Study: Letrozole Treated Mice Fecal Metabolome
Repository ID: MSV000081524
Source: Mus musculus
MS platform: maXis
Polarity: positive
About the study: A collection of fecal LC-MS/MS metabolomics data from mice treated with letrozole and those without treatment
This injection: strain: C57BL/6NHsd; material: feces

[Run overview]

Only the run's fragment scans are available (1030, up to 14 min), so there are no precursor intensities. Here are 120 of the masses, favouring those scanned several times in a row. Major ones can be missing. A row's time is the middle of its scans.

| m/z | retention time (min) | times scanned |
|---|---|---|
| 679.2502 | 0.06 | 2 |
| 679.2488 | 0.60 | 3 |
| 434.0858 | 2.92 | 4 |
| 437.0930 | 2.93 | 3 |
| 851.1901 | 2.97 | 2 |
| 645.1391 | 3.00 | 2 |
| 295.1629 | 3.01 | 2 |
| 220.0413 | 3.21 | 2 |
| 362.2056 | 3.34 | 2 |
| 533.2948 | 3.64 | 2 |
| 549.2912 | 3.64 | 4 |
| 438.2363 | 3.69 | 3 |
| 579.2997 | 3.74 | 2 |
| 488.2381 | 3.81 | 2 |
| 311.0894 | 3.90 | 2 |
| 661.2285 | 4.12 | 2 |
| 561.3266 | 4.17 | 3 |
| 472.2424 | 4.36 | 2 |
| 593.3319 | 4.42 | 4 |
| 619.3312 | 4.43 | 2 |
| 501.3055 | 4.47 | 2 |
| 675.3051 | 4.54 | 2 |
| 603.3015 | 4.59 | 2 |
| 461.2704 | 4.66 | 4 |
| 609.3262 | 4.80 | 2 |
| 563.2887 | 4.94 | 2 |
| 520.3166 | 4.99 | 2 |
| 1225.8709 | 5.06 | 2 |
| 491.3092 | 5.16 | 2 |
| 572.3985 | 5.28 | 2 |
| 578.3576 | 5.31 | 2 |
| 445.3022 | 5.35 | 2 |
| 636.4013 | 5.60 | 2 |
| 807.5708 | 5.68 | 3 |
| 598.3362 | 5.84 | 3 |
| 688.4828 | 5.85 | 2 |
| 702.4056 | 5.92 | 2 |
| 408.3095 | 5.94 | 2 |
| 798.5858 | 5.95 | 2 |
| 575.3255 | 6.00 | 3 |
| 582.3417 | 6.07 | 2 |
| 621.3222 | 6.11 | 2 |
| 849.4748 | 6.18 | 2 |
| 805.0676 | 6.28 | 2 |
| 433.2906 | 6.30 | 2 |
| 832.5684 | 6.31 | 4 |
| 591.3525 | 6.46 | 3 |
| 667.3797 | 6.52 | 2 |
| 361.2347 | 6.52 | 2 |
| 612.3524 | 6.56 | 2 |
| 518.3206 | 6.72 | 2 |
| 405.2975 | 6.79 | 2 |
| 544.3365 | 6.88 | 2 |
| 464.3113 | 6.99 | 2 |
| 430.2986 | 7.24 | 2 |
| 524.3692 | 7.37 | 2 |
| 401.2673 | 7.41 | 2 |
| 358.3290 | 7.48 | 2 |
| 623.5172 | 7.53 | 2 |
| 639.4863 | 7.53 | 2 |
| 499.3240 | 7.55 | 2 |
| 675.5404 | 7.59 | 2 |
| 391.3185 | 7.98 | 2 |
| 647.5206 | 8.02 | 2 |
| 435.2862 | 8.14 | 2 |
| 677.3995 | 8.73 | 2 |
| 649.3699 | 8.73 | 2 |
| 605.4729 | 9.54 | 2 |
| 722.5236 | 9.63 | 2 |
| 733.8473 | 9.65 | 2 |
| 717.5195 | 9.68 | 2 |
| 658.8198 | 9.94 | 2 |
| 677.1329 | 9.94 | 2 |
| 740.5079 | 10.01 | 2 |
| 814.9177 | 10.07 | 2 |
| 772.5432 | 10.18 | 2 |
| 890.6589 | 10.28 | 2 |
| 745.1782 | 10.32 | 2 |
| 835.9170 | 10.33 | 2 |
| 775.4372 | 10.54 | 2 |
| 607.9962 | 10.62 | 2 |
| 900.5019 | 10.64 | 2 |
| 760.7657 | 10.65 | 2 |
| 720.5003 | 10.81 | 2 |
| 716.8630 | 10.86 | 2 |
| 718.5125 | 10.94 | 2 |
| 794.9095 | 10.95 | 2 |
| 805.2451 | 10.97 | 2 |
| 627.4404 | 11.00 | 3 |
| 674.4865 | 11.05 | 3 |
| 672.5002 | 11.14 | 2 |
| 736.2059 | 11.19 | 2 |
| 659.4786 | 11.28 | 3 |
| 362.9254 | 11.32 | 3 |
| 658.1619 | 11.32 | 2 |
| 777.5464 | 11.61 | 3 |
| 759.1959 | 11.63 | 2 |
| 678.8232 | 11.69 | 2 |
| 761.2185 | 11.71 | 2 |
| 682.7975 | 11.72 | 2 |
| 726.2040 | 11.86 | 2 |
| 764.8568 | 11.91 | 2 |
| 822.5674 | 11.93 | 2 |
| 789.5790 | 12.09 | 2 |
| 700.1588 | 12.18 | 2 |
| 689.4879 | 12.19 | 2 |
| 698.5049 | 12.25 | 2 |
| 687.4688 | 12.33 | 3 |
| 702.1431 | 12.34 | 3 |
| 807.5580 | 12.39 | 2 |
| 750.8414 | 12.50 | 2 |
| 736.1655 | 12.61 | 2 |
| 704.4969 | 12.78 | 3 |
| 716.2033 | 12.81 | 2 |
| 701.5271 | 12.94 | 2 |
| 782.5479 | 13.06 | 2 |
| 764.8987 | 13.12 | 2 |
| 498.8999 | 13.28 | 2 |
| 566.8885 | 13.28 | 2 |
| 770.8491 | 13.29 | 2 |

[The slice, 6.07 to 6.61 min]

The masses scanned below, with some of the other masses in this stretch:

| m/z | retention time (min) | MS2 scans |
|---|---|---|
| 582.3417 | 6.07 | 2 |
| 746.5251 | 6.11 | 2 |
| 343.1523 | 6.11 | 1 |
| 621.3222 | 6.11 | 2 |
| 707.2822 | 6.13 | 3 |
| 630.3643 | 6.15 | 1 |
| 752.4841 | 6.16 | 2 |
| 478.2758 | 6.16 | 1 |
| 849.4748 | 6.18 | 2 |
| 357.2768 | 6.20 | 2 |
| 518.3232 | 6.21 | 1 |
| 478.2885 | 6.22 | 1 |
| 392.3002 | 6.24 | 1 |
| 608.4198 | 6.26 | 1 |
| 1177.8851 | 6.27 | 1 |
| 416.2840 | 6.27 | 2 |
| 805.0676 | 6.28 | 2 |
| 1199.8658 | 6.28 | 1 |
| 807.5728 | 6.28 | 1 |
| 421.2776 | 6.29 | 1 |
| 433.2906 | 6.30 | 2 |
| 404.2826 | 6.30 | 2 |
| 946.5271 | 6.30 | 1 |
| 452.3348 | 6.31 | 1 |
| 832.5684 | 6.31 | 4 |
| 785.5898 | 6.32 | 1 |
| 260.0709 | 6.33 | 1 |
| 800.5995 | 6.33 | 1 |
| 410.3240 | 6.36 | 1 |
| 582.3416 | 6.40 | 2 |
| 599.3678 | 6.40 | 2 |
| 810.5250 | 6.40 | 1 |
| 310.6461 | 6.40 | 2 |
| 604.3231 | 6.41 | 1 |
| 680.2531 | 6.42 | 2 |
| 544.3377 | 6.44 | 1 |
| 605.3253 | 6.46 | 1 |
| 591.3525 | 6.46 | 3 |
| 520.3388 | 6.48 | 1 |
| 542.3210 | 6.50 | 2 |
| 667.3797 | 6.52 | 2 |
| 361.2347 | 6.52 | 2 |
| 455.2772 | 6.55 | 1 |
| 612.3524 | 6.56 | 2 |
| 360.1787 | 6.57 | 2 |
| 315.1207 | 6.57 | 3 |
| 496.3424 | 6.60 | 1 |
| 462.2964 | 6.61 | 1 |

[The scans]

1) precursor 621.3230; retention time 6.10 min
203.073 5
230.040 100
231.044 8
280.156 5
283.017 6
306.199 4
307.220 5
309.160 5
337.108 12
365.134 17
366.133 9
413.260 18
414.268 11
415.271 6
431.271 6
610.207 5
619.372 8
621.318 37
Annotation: Ion formula probably C31H50NaO11+.
Peak formulas, by exact mass: 230.040: C9H10O7+•; 307.220: C17H32NaO3+; 413.260: C24H38NaO4+; 414.268: C24H39NaO4+•; 431.271: C24H40NaO5+; 621.318: precursor

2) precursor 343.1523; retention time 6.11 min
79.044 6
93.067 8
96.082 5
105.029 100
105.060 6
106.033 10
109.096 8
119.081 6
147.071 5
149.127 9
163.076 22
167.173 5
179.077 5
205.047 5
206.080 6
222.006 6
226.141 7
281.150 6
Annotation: Composition C20H23O5+; not identified further. A better scan would help confirm this. Some main peaks are unassigned, so the spectrum may be mixed.

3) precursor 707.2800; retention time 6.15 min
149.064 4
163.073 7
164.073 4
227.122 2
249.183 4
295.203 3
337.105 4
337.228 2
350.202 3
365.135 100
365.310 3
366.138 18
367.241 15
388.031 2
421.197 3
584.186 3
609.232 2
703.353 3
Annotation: Ion formula probably C40H44NaO10+. Another ion of the same compound would help confirm this.
Peak formulas, by exact mass: 163.073: C10H11O2+; 249.183: C16H25O2+; 365.135: C22H21O5+

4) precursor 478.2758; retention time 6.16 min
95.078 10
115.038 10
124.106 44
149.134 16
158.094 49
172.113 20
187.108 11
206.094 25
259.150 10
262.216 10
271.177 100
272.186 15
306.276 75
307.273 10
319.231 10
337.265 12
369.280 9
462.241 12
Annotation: Fragments with one fitting formula: 115.038 C5H7O3+.

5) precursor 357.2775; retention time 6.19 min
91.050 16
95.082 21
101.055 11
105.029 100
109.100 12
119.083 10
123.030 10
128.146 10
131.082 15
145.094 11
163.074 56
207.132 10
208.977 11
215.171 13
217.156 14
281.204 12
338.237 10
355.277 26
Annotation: Composition C24H37O2+; not identified further. A better scan would help confirm this. Some main peaks are unassigned, so the spectrum may be mixed.

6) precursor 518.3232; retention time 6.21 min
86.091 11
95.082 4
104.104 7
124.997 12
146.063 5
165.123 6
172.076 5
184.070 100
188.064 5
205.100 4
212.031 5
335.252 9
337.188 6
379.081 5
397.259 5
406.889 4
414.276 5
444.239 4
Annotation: Composition C26H49NO7P+; not identified further.
Peak formulas, by exact mass: 205.100: C16H13+; 335.252: C21H35O3+

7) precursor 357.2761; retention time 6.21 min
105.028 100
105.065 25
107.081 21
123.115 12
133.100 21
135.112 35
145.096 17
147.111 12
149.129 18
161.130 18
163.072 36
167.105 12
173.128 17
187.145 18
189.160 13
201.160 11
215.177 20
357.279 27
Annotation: Ion formula probably C24H37O2+. Some main peaks are unassigned, so the spectrum may be mixed.

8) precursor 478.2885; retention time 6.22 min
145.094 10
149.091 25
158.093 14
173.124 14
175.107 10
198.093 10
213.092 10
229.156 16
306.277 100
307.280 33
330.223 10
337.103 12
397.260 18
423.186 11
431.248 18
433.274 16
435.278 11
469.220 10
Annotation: Ion formula probably C23H45NO7P+. A better scan would help confirm this.

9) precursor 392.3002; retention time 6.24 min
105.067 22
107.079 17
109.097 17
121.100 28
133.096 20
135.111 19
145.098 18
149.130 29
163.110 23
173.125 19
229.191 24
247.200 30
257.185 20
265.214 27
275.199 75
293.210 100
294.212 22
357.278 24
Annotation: Fragments with one fitting formula: 149.130 C11H17+, 121.100 C9H13+. Tentative formulas, best first: C20H42NO6+, score 0.43.

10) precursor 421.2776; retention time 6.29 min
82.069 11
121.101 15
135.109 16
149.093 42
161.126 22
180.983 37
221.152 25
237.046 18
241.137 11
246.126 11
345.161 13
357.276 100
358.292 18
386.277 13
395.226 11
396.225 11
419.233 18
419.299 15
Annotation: Fragments with one fitting formula: 121.101 C9H13+.

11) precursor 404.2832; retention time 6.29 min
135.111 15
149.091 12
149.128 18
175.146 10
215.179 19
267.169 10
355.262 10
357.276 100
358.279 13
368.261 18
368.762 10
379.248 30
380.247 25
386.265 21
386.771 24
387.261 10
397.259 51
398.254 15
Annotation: Unknown.

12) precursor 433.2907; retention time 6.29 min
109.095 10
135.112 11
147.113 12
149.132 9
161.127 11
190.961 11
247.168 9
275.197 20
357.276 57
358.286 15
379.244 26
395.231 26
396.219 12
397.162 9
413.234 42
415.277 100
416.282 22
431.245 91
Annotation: Precursor loses H2O to 415.277. Fragments with one fitting formula: 149.132 C11H17+.

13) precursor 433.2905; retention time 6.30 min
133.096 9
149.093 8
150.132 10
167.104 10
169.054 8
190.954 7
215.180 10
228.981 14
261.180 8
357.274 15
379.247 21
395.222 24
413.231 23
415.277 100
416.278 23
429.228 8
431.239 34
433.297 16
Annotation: Precursor loses H2O to 415.277.

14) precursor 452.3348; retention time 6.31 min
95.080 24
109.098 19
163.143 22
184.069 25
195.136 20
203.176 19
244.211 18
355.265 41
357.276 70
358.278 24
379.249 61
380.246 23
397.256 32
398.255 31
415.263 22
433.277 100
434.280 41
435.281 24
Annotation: Ion formula probably C26H46NO5+. Some main peaks are unassigned, so the spectrum may be mixed.

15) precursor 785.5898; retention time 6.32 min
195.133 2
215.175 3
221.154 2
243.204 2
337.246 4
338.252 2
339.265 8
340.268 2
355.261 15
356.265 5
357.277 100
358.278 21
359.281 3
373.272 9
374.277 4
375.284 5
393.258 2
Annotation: Composition C48H81O8+; not identified further.
Peak formulas, by exact mass: 339.265: C24H35O+; 355.261: C24H35O2+; 357.277: C24H37O2+; 373.272: C24H37O3+; 375.284: C24H39O3+

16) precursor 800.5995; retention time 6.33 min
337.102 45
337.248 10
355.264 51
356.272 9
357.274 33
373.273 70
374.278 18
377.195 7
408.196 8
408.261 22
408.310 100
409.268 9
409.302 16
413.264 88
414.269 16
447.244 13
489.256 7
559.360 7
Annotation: Ion formula probably C48H82NO8+.
Peak formulas, by exact mass: 337.102: C20H17O5+; 337.248: C24H33O+; 357.274: C24H37O2+; 373.273: C27H35N+•; 408.196: C21H30NO7+; 408.261: C27H36O3+•; 409.268: C27H37O3+; 413.264: C26H37O4+; 559.360: C33H51O7+

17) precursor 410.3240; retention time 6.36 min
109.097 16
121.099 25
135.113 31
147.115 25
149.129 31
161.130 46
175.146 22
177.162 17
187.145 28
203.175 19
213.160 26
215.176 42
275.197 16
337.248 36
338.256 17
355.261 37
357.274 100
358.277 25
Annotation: Composition C24H44NO4+; not identified further.

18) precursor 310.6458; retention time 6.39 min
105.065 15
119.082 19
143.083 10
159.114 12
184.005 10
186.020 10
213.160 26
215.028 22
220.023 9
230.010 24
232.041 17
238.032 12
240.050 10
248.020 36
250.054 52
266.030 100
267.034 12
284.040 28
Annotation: Fragments with one fitting formula: 105.065 C3H9N2O2+.

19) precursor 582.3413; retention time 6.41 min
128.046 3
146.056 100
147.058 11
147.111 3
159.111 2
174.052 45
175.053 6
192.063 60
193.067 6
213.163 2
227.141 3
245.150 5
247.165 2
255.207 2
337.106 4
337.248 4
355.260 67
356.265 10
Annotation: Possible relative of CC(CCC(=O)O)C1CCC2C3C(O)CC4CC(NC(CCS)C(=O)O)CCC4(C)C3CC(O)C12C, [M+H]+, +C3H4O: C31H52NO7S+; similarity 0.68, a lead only.

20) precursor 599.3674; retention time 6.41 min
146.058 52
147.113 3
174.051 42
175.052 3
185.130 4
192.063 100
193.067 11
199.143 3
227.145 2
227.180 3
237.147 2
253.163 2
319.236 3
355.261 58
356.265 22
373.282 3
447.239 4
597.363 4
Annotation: Ion C34H51N2O7+, likely [M+NH4]+ of C34H47NO7; structure open. Class: Steroids and steroid derivatives.
Structure candidates for C34H47NO7 [M+NH4]+, most likely first: CC(CCC(=O)O)C1CCC2C3C(O)CC4CC(OC(=O)CC5C(=O)Nc6ccccc65)CCC4(C)C3CC(O)C12C (in silico), p=0.15; none of these, p=0.85
Peak formulas, by exact mass: 146.058: C9H8NO+; 185.130: C14H17+; 192.063: C10H10NO3+; 355.261: C24H35O2+

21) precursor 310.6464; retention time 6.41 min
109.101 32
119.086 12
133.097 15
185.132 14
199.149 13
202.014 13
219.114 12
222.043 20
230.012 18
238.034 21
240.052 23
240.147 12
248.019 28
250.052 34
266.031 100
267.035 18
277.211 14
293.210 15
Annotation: Fragments with one fitting formula: 109.101 C8H13+.

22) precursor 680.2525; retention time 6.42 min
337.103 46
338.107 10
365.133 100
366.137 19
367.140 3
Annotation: Tentative formulas, best first: C32H42NO15+, score 0.35.

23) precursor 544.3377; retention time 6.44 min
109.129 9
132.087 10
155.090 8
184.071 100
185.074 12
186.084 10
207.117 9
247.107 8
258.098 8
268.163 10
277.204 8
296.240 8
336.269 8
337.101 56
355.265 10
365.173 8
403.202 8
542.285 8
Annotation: Composition C28H51NO7P+; not identified further. Class: Glycerophospholipids.
Peak formulas, by exact mass: 184.071: C5H15NO4P+; 247.107: C11H20O4P+; 268.163: C11H27NO4P+

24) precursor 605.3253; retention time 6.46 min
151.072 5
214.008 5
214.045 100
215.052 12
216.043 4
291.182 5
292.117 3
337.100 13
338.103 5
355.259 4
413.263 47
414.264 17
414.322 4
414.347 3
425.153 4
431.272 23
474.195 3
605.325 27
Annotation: Ion formula probably C29H51NO10P+. The selected precursor is its M+1 isotope peak.

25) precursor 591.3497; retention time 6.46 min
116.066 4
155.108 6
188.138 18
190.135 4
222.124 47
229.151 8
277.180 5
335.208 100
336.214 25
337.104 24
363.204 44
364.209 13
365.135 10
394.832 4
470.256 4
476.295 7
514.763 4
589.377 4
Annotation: Ion formula probably C34H47N4O5+.
Peak formulas, by exact mass: 188.138: C8H18N3O2+; 222.124: C13H18O3+•; 229.151: C11H21N2O3+; 335.208: C22H27N2O+; 336.214: C19H30NO4+; 337.104: C20H17O5+; 363.204: C23H27N2O2+; 365.135: C22H21O5+

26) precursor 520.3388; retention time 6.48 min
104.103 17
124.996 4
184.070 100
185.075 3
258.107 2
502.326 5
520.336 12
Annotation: Ion C26H51NO7P+, likely [M+H]+ of C26H50NO7P; structure open.
Peak formulas, by exact mass: 184.070: C5H15NO4P+; 502.326: C26H49NO6P+ loss of H2O; 520.336: precursor

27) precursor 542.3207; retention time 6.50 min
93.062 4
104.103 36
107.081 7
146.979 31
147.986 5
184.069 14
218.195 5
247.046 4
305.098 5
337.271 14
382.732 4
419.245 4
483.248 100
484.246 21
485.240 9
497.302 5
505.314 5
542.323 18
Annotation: Comes out with scan 26, and the two masses fit one molecule, C26H50NO7P, as [M+H]+ there and [M+Na]+ here. The ion is then C26H50NNaO7P+.

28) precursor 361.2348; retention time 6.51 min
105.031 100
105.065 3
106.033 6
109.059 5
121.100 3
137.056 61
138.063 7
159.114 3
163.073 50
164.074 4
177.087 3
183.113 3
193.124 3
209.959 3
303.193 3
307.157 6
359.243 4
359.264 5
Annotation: Tentative formulas, best first: C20H34NaO4+, score 0.09.

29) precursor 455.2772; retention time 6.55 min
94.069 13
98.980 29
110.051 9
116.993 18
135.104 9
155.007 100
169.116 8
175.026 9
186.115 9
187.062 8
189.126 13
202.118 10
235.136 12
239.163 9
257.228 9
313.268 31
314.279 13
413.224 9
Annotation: Ion formula probably C21H44O8P+. A better scan would help confirm this. Some main peaks are unassigned, so the spectrum may be mixed.

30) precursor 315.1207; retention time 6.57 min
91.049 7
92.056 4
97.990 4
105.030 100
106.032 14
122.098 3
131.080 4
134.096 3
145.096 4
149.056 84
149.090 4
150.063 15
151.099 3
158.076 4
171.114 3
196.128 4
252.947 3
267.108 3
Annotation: Composition C18H19O5+; not identified further. Some main peaks are unassigned, so the spectrum may be mixed.

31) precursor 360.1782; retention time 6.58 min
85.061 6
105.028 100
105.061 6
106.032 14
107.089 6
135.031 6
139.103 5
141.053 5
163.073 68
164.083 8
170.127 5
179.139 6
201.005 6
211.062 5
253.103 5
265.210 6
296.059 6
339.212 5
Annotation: Composition C20H26NO5+; not identified further. Some main peaks are unassigned, so the spectrum may be mixed.

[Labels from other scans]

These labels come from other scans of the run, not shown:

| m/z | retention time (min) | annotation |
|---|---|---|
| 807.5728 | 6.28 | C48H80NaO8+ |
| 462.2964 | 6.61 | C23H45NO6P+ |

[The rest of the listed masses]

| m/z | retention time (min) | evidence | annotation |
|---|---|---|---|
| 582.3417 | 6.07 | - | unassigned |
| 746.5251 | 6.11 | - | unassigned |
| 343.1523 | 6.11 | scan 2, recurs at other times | probably C20H23O5+ (the spectrum may be mixed) (perhaps background, or a peak's tail) |
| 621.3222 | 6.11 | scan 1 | tentatively C31H50NaO11+ |
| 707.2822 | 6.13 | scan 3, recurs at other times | tentatively C40H44NaO10+ (perhaps background, or a peak's tail) |
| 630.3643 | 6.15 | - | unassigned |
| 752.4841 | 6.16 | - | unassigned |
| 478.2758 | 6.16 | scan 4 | unassigned |
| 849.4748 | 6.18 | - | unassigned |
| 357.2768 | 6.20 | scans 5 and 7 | probably C24H37O2+ (the spectrum may be mixed) |
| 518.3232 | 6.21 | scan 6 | C26H49NO7P+ |
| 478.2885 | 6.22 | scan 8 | tentatively C23H45NO7P+ |
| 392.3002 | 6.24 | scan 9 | unassigned |
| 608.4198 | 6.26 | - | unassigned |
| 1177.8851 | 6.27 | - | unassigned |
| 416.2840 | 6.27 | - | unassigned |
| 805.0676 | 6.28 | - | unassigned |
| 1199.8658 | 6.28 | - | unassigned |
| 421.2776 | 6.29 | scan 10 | unassigned |
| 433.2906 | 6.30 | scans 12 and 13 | unassigned |
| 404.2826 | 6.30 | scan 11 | unassigned |
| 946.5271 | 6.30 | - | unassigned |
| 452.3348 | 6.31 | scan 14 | tentatively C26H46NO5+ (the spectrum may be mixed) |
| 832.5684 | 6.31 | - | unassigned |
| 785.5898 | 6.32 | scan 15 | C48H81O8+ |
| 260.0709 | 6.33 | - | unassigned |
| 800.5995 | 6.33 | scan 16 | tentatively C48H82NO8+ |
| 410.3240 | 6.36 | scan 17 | probably C24H44NO4+ |
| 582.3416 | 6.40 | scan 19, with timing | probably [M+H]+ of the molecule that gives 599.3678 (C34H47NO7) |
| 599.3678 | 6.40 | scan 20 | probably C34H47NO7 [M+NH4]+ |
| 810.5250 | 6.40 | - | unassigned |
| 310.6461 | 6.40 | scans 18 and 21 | unassigned |
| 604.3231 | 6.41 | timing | probably [M+Na]+ of the molecule that gives 599.3678 (C34H47NO7) |
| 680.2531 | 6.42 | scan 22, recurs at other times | unassigned (perhaps background, or a peak's tail) |
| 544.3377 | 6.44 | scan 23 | C28H51NO7P+ |
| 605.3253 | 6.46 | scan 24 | perhaps an isotope peak of C29H51NO10P+ |
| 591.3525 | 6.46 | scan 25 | tentatively C34H47N4O5+ |
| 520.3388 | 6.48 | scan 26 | probably C26H50NO7P [M+H]+ |
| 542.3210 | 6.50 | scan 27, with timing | probably [M+Na]+ of the molecule that gives 520.3388 (C26H50NO7P) |
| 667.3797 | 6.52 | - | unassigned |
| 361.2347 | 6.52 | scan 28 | unassigned |
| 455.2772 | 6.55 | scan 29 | tentatively C21H44O8P+ (the spectrum may be mixed) |
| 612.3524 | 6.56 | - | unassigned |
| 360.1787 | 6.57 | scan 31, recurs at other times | probably C20H26NO5+ (the spectrum may be mixed) (perhaps background, or a peak's tail) |
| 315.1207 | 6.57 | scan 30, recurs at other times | probably C18H19O5+ (the spectrum may be mixed) (perhaps background, or a peak's tail) |
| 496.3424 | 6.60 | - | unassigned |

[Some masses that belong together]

- At 6.40 min, 3 masses probably come from one molecule, C34H47NO7: 599.3678 [M+NH4]+, 582.3416 [M+H]+ and 604.3231 [M+Na]+.
- At 6.48 min, 2 masses probably come from one molecule, C26H50NO7P: 520.3388 [M+H]+ and 542.3210 [M+Na]+.